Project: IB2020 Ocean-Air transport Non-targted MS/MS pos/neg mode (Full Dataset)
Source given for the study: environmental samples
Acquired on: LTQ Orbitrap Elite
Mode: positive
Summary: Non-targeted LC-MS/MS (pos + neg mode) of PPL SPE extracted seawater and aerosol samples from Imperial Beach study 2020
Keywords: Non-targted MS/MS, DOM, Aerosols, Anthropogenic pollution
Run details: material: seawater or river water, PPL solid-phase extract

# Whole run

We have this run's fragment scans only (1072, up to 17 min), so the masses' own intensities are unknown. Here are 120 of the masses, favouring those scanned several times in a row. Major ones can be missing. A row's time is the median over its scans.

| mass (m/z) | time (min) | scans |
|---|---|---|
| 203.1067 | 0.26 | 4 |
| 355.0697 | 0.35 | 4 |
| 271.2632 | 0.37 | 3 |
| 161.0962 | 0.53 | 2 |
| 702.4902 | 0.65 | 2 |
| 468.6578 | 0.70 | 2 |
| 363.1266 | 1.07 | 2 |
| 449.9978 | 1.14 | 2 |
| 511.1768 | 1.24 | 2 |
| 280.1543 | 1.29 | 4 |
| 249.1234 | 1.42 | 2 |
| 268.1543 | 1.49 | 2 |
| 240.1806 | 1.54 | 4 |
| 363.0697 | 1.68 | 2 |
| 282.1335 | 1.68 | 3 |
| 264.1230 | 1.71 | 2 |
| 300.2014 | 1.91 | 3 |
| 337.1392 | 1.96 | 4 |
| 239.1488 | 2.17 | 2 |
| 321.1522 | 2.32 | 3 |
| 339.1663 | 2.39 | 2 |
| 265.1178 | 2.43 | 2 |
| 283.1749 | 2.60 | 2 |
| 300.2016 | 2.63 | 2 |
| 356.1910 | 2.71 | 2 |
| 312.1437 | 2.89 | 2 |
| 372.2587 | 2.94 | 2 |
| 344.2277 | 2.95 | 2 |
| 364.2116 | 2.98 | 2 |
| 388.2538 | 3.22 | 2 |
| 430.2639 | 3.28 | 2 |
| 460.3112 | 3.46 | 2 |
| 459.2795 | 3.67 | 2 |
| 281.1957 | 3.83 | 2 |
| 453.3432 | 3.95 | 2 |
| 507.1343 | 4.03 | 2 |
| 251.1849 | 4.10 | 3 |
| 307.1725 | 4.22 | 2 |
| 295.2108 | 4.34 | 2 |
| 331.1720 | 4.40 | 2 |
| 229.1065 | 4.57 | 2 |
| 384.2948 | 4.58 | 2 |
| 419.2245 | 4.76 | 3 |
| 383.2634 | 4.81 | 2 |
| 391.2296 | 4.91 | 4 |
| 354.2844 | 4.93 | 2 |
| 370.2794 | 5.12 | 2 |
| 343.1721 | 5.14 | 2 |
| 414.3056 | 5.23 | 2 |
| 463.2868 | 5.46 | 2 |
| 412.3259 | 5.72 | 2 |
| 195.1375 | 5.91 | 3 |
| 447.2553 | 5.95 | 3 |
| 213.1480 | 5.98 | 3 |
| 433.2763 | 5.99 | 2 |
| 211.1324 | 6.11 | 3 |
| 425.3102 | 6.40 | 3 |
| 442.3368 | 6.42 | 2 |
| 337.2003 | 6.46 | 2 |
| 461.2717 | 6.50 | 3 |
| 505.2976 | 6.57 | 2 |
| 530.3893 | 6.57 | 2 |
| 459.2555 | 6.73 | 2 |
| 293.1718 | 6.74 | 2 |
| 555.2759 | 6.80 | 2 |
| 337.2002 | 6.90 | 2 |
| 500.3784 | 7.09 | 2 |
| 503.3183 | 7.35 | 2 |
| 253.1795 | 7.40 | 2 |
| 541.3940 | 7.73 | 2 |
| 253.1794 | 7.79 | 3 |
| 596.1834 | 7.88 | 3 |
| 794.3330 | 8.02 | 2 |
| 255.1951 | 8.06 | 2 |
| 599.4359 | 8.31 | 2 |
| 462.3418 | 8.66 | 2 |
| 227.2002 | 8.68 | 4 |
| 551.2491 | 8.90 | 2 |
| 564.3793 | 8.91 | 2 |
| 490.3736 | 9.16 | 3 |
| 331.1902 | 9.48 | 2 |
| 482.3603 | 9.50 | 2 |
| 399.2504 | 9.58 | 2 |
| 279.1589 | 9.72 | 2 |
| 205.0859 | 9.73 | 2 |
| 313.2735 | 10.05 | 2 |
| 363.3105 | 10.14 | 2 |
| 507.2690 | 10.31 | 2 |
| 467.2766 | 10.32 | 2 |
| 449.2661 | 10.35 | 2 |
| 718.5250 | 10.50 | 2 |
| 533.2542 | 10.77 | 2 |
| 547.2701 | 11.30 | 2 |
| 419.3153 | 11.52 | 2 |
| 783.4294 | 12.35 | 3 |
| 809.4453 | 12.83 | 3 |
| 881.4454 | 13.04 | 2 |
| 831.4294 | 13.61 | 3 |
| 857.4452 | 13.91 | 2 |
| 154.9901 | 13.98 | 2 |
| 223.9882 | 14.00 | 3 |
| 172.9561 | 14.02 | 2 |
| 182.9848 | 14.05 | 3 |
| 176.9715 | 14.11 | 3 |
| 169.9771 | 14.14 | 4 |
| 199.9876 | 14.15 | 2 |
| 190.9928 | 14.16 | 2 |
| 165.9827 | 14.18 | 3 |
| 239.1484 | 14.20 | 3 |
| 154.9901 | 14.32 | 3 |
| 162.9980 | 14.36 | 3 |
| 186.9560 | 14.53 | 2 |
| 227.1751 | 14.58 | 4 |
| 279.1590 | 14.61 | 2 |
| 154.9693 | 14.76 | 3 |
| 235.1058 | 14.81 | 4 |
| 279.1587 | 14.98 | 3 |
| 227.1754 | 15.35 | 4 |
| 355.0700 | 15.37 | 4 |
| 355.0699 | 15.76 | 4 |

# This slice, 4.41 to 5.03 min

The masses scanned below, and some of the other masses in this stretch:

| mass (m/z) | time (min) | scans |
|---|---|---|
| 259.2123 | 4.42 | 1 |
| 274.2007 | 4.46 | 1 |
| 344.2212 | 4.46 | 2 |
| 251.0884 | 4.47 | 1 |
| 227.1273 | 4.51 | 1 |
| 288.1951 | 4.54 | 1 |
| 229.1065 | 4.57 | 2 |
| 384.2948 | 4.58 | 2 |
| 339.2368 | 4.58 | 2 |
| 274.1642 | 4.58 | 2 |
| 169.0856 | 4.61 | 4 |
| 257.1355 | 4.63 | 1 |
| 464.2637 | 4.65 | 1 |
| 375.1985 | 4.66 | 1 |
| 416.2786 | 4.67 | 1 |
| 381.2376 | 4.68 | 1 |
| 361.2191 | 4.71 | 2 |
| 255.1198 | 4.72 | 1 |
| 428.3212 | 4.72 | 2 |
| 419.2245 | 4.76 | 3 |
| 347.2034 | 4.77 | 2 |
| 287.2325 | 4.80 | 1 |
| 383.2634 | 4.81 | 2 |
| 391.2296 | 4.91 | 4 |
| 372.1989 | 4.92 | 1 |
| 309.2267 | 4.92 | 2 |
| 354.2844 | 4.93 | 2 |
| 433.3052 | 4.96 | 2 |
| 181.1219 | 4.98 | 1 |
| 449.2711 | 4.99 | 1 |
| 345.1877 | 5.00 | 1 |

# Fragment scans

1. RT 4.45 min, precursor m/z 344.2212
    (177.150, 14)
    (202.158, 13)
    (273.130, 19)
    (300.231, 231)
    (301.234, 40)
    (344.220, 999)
The ion is C21H30NO3+.
Peaks:
  344.220 = C21H30NO3+ precursor
  300.231 = C20H30NO+ (loss of CO2)
  202.158 = C14H20N+ (loss of C7H10O3)

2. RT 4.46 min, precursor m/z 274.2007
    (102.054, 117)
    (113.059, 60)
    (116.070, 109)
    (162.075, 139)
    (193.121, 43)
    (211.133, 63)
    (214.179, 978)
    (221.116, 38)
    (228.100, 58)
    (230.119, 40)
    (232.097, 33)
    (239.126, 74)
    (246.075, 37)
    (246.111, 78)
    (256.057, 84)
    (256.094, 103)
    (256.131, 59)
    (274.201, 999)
Ion formula probably C14H28NO4+. The call may need more than this one scan.
Peaks:
  274.201 = C14H28NO4+ precursor
  214.179 = C12H24NO2+ (loss of C2H4O2)
  211.133 = C12H19O3+
  193.121 = C12H17O2+
  162.075 = C6H12NO4+ (loss of C8H16)
  113.059 = C6H9O2+ (loss of C8H19NO2)

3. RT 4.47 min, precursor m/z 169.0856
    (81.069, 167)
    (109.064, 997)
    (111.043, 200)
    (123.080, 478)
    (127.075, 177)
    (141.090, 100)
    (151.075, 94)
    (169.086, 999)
The ion is C9H13O3+.
Peaks:
  169.086 = C9H13O3+ precursor
  151.075 = C9H11O2+ (loss of H2O)
  141.090 = C8H13O2+ (loss of CO)
  127.075 = C7H11O2+ (loss of C2H2O)
  123.080 = C8H11O+ (loss of CH2O2)
  111.043 = C6H7O2+ (loss of C3H6O)
  109.064 = C7H9O+ (loss of C2H4O2)
  81.069 = C6H9+ (loss of C3H4O3)

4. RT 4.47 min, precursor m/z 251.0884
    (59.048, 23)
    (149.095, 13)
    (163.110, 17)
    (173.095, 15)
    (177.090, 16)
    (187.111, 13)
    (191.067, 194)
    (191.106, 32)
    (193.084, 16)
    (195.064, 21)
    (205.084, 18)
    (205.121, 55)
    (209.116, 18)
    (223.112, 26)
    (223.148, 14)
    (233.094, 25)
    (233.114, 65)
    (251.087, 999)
Ion formula probably C11H16NaO5+. This ion alone may not settle the call.
Peaks:
  251.087 = C11H16NaO5+ precursor
  205.084 = C10H14NaO3+ (loss of CH2O2)
  195.064 = C10H11O4+
  193.084 = C11H13O3+
  191.067 = C9H12NaO3+ (loss of C2H4O2)
  177.090 = C11H13O2+
  149.095 = C10H13O+ (loss of CH3NaO4)
  59.048 = C3H7O+ (loss of C8H9NaO4)

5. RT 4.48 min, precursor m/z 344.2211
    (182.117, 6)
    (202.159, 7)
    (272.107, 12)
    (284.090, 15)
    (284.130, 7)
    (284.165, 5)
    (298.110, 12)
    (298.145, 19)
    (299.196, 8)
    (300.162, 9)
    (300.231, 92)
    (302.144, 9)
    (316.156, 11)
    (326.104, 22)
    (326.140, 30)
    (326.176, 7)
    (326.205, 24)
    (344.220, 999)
The ion is C21H30NO3+. This scan alone may not settle the call.

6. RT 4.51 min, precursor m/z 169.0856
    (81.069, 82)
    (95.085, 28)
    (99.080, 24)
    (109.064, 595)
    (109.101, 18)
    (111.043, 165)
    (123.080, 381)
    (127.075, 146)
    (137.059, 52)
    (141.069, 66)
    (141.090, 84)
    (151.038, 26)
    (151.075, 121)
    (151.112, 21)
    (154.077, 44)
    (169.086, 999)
The ion is C9H13O3+.
Peaks:
  169.086 = C9H13O3+ precursor
  151.075 = C9H11O2+ (loss of H2O)
  141.090 = C8H13O2+ (loss of CO)
  137.059 = C8H9O2+ (loss of CH4O)
  127.075 = C7H11O2+ (loss of C2H2O)
  123.080 = C8H11O+ (loss of CH2O2)
  111.043 = C6H7O2+ (loss of C3H6O)
  109.064 = C7H9O+ (loss of C2H4O2)
  99.080 = C6H11O+ (loss of C3H2O2)
  95.085 = C7H11+ (loss of C2H2O3)
  81.069 = C6H9+ (loss of C3H4O3)

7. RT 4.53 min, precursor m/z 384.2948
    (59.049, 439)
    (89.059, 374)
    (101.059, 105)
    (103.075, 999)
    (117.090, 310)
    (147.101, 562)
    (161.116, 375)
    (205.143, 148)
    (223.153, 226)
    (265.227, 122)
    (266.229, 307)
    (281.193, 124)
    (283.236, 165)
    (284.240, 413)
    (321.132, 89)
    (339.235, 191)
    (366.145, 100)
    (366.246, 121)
Likely formula C18H38O7 ([M+NH4]+, ion C18H42NO7+).
Peaks:
  339.235 = C16H35O7+ (loss of C2H7N)
  223.153 = C10H23O5+ (loss of C8H19NO2)
  205.143 = C10H21O4+
  161.116 = C8H17O3+
  147.101 = C7H15O3+
  117.090 = C6H13O2+
  103.075 = C5H11O2+
  101.059 = C5H9O2+
  89.059 = C4H9O2+
  59.049 = C3H7O+

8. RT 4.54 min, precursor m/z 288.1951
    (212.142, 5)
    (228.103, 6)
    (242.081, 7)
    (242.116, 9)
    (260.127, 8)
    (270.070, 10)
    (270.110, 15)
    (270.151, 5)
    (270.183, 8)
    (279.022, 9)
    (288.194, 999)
Ion formula probably C18H26NO2+.

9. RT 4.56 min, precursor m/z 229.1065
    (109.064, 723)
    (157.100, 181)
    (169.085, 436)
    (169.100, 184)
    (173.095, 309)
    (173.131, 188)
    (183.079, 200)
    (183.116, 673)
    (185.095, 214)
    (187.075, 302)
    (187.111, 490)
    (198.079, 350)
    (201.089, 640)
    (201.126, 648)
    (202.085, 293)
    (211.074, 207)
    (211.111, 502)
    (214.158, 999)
Neutral losses: C2H4O2 to 169.085. By mass alone: 109.064 C7H9O+.

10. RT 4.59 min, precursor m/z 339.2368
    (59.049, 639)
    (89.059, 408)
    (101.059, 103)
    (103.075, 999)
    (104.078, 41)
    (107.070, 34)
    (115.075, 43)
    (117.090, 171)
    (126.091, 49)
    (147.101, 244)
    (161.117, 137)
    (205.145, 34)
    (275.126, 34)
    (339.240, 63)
Likely formula C16H34O7 ([M+H]+, ion C16H35O7+). Likely class: Organooxygen compounds.
Peaks:
  339.240 = C16H35O7+ precursor
  161.117 = C8H17O3+ (loss of C8H18O4)
  147.101 = C7H15O3+ (loss of C9H20O4)
  117.090 = C6H13O2+
  115.075 = C6H11O2+
  103.075 = C5H11O2+
  101.059 = C5H9O2+
  89.059 = C4H9O2+
  59.049 = C3H7O+

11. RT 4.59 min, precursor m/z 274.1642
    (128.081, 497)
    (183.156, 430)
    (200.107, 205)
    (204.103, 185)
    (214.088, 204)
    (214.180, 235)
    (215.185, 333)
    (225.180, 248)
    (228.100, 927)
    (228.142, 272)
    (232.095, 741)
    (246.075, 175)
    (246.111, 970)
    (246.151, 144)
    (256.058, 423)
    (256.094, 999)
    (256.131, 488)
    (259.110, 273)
Ion formula probably C13H24NO5+. This scan alone may not settle the call.

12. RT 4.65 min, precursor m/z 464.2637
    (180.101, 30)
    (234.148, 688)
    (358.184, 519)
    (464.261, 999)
Ion formula probably C25H38NO7+.
Peaks:
  464.261 = C25H38NO7+ precursor
  358.184 = C17H28NO7+ (loss of C8H10)
  234.148 = C14H20NO2+
  180.101 = C10H14NO2+

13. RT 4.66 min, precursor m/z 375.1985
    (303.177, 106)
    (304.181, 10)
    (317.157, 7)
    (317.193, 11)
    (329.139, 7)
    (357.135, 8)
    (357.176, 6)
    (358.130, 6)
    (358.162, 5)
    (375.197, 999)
Formula candidates: C22H31O3S+, score 0.66; C16H32NaO8+, score 0.11. If C22H31O3S+: fragments: 317.193 C20H29OS+, 317.157 C19H25O2S+, 303.177 C19H27OS+.

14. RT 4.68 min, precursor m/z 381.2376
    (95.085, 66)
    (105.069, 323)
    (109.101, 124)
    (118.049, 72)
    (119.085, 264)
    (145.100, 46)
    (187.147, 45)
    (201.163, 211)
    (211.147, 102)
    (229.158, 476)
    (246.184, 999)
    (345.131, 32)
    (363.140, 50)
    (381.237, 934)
By mass alone: 119.085 C9H11+, 118.049 C4H8NO3+, 109.101 C8H13+, 105.069 C8H9+, 95.085 C7H11+. Formula candidates: C20H33N2O5+, score 0.48.

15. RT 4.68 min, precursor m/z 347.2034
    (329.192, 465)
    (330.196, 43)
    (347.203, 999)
Neutral losses: H2O to 329.192. Formula candidates: C21H31O2S+, score 0.68. If right, neutral C21H30O2S, [M+H]+.

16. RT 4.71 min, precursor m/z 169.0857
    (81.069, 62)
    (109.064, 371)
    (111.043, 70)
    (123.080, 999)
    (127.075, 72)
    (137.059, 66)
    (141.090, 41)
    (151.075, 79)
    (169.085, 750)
The ion is C9H13O3+.
Peaks:
  169.085 = C9H13O3+ precursor
  151.075 = C9H11O2+ (loss of H2O)
  141.090 = C8H13O2+ (loss of CO)
  137.059 = C8H9O2+ (loss of CH4O)
  127.075 = C7H11O2+ (loss of C2H2O)
  123.080 = C8H11O+ (loss of CH2O2)
  111.043 = C6H7O2+ (loss of C3H6O)
  109.064 = C7H9O+ (loss of C2H4O2)
  81.069 = C6H9+ (loss of C3H4O3)
Chance of each structure for C9H12O3 [M+H]+:
  0.09 3-methyl-2-(3-oxobutyl)-2H-furan-5-one, CC(=O)CCC1OC(=O)C=C1C
  0.04 Epoxyoxophorone, CC1(C)CC(=O)C2OC2(C)C1=O
  0.03 2-(3-oxobutyl)cyclopentane-1,3-dione, CC(=O)CCC1C(=O)CCC1=O
  0.03 CC(=O)CCC1=C(C)COC1=O (in silico)
  0.81 other

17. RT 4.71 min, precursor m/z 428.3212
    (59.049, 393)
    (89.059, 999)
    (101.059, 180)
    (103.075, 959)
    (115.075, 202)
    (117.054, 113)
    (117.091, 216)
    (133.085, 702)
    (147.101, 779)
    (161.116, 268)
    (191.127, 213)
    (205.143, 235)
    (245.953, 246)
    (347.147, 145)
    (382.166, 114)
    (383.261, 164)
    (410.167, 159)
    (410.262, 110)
Ion formula probably C20H46NO8+. The call may need more than this one scan.
Peaks:
  383.261 = C18H39O8+ (loss of C2H7N)
  205.143 = C10H21O4+
  191.127 = C9H19O4+
  161.116 = C8H17O3+
  147.101 = C7H15O3+
  133.085 = C6H13O3+
  117.091 = C6H13O2+
  117.054 = C5H9O3+
  115.075 = C6H11O2+
  103.075 = C5H11O2+
  101.059 = C5H9O2+
  89.059 = C4H9O2+
  59.049 = C3H7O+

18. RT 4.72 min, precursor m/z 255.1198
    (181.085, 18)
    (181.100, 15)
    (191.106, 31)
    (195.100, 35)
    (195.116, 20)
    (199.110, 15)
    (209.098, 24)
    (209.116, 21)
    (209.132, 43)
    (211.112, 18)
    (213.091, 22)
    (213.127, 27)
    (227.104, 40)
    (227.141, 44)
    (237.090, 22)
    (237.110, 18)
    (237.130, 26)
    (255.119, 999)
Ion formula probably C11H20NaO5+. The call may need more than this one scan.

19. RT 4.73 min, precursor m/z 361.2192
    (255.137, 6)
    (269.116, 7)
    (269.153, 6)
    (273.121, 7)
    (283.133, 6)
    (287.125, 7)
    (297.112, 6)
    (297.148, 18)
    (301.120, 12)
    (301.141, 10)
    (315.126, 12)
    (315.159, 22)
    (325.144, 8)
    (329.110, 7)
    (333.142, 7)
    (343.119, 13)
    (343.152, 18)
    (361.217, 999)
The ion is C16H34NaO7+. This ion alone may not settle the call.

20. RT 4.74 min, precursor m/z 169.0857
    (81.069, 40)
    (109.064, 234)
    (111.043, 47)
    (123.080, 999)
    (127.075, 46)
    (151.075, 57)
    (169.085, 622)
The ion is C9H13O3+.
Peaks:
  169.085 = C9H13O3+ precursor
  151.075 = C9H11O2+ (loss of H2O)
  127.075 = C7H11O2+ (loss of C2H2O)
  123.080 = C8H11O+ (loss of CH2O2)
  111.043 = C6H7O2+ (loss of C3H6O)
  109.064 = C7H9O+ (loss of C2H4O2)
  81.069 = C6H9+ (loss of C3H4O3)
Chance of each structure for C9H12O3 [M+H]+:
  0.09 3-methyl-2-(3-oxobutyl)-2H-furan-5-one, CC(=O)CCC1OC(=O)C=C1C
  0.04 Epoxyoxophorone, CC1(C)CC(=O)C2OC2(C)C1=O
  0.03 2-(3-oxobutyl)cyclopentane-1,3-dione, CC(=O)CCC1C(=O)CCC1=O
  0.03 CC(=O)CCC1=C(C)COC1=O (in silico)
  0.81 other

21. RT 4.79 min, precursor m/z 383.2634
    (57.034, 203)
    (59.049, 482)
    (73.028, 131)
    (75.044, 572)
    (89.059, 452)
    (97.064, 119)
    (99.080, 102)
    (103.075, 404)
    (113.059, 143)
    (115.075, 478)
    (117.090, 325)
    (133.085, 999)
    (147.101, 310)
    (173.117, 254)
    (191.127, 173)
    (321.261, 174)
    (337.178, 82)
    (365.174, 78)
Likely formula C18H38O8 ([M+H]+, ion C18H39O8+). Likely class: Organooxygen compounds.
Peaks:
  321.261 = C17H37O5+ (loss of CH2O3)
  191.127 = C9H19O4+ (loss of C9H20O4)
  173.117 = C9H17O3+
  147.101 = C7H15O3+
  133.085 = C6H13O3+
  117.090 = C6H13O2+
  115.075 = C6H11O2+
  113.059 = C6H9O2+
  103.075 = C5H11O2+
  99.080 = C6H11O+
  97.064 = C6H9O+
  89.059 = C4H9O2+
  75.044 = C3H7O2+
  73.028 = C3H5O2+
  59.049 = C3H7O+
  57.034 = C3H5O+

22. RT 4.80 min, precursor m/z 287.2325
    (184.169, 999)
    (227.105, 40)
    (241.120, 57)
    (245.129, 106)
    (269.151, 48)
Ion formula probably C15H31N2O3+. This scan alone may not settle the call.
Peaks:
  184.169 = C11H22NO+ (loss of C4H9NO2)

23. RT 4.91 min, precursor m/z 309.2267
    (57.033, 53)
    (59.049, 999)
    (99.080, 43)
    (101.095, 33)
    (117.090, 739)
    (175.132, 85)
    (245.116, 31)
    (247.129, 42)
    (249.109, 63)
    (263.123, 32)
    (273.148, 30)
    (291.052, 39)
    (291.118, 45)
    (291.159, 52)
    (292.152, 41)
Likely formula C15H32O6 ([M+H]+, ion C15H33O6+).
Peaks:
  175.132 = C9H19O3+ (loss of C6H14O3)
  117.090 = C6H13O2+ (loss of C9H20O4)
  99.080 = C6H11O+
  59.049 = C3H7O+
  57.033 = C3H5O+

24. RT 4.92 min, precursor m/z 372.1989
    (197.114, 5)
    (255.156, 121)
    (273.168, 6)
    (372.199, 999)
Ion formula probably C16H31NNaO7+. This ion alone may not settle the call.
Peaks:
  372.199 = C16H31NNaO7+ precursor
  273.168 = C14H25O5+ (loss of C2H6NNaO2)
  255.156 = C12H24NaO4+ (loss of C4H7NO3)
  197.114 = C9H18NaO3+ (loss of C7H13NO4)

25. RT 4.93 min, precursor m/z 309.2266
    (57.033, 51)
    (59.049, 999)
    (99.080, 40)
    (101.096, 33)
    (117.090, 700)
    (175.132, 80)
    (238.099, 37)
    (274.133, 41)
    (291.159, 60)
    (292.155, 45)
The ion is C15H33O6+. Likely class: Organooxygen compounds.
Peaks:
  175.132 = C9H19O3+ (loss of C6H14O3)
  117.090 = C6H13O2+ (loss of C9H20O4)
  99.080 = C6H11O+
  59.049 = C3H7O+
  57.033 = C3H5O+

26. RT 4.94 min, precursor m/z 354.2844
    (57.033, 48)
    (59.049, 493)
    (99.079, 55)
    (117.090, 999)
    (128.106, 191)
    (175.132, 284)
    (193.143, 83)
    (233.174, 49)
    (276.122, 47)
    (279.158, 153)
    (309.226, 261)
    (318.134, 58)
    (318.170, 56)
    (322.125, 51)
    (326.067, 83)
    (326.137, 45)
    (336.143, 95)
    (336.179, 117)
Ion formula probably C17H40NO6+.
Peaks:
  309.226 = C15H33O6+ (loss of C2H7N)
  193.143 = C9H21O4+ (loss of C8H19NO2)
  175.132 = C9H19O3+
  128.106 = C7H14NO+
  117.090 = C6H13O2+
  99.079 = C6H11O+
  59.049 = C3H7O+
  57.033 = C3H5O+

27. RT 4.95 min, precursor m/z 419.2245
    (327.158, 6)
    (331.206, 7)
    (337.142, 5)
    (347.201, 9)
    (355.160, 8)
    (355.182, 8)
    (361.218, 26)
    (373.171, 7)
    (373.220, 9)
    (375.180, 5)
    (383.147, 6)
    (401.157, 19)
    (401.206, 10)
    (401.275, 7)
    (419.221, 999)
Likely formula C18H36O9 ([M+Na]+, ion C18H36NaO9+).

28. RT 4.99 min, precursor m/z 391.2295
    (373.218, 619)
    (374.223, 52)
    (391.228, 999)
Likely OCCN(CCO)c1nc(N(CCO)CCO)nc(N(CCO)CCO)n1 (C15H30N6O6, [M+H]+).
Peaks:
  391.228 = C15H31N6O6+ precursor
  373.218 = C15H29N6O5+ (loss of H2O)
Chance of each structure for C15H30N6O6 [M+H]+:
  0.70 OCCN(CCO)c1nc(N(CCO)CCO)nc(N(CCO)CCO)n1
  0.30 other

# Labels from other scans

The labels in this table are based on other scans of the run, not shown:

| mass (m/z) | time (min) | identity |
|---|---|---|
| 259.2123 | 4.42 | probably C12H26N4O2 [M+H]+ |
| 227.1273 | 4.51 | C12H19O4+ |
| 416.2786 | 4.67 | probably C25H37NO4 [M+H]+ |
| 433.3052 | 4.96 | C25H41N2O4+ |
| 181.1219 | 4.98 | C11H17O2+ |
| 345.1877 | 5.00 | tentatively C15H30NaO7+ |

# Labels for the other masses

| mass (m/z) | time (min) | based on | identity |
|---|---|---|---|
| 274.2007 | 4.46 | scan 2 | tentatively C14H28NO4+ |
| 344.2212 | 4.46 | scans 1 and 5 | C21H30NO3+ |
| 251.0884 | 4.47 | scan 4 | tentatively C11H16NaO5+ |
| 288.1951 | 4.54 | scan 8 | tentatively C18H26NO2+ |
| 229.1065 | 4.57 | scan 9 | unknown |
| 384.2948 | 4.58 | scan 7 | probably C18H38O7 [M+NH4]+ |
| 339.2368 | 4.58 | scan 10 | probably C16H34O7 [M+H]+ |
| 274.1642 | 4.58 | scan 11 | tentatively C13H24NO5+ |
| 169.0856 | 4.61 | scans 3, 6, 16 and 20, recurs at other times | C9H13O3+ (perhaps background, or a peak's tail) |
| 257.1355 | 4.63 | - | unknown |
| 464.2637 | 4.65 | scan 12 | tentatively C25H38NO7+ |
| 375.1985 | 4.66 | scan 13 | unknown |
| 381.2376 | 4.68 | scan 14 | unknown |
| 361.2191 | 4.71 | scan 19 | probably C16H34NaO7+ |
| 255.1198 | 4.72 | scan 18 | tentatively C11H20NaO5+ |
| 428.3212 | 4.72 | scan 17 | tentatively C20H46NO8+ |
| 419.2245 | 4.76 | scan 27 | probably C18H36O9 [M+Na]+ |
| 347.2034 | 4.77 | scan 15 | unknown |
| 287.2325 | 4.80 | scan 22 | tentatively C15H31N2O3+ |
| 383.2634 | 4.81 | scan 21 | probably C18H38O8 [M+H]+ |
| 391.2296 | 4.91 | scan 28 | likely OCCN(CCO)c1nc(N(CCO)CCO)nc(N(CCO)CCO)n1, C15H30N6O6 [M+H]+, usually a lab contaminant |
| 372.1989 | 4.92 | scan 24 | tentatively C16H31NNaO7+ |
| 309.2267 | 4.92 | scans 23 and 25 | probably C15H32O6 [M+H]+ |
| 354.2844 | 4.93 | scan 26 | tentatively C17H40NO6+ |
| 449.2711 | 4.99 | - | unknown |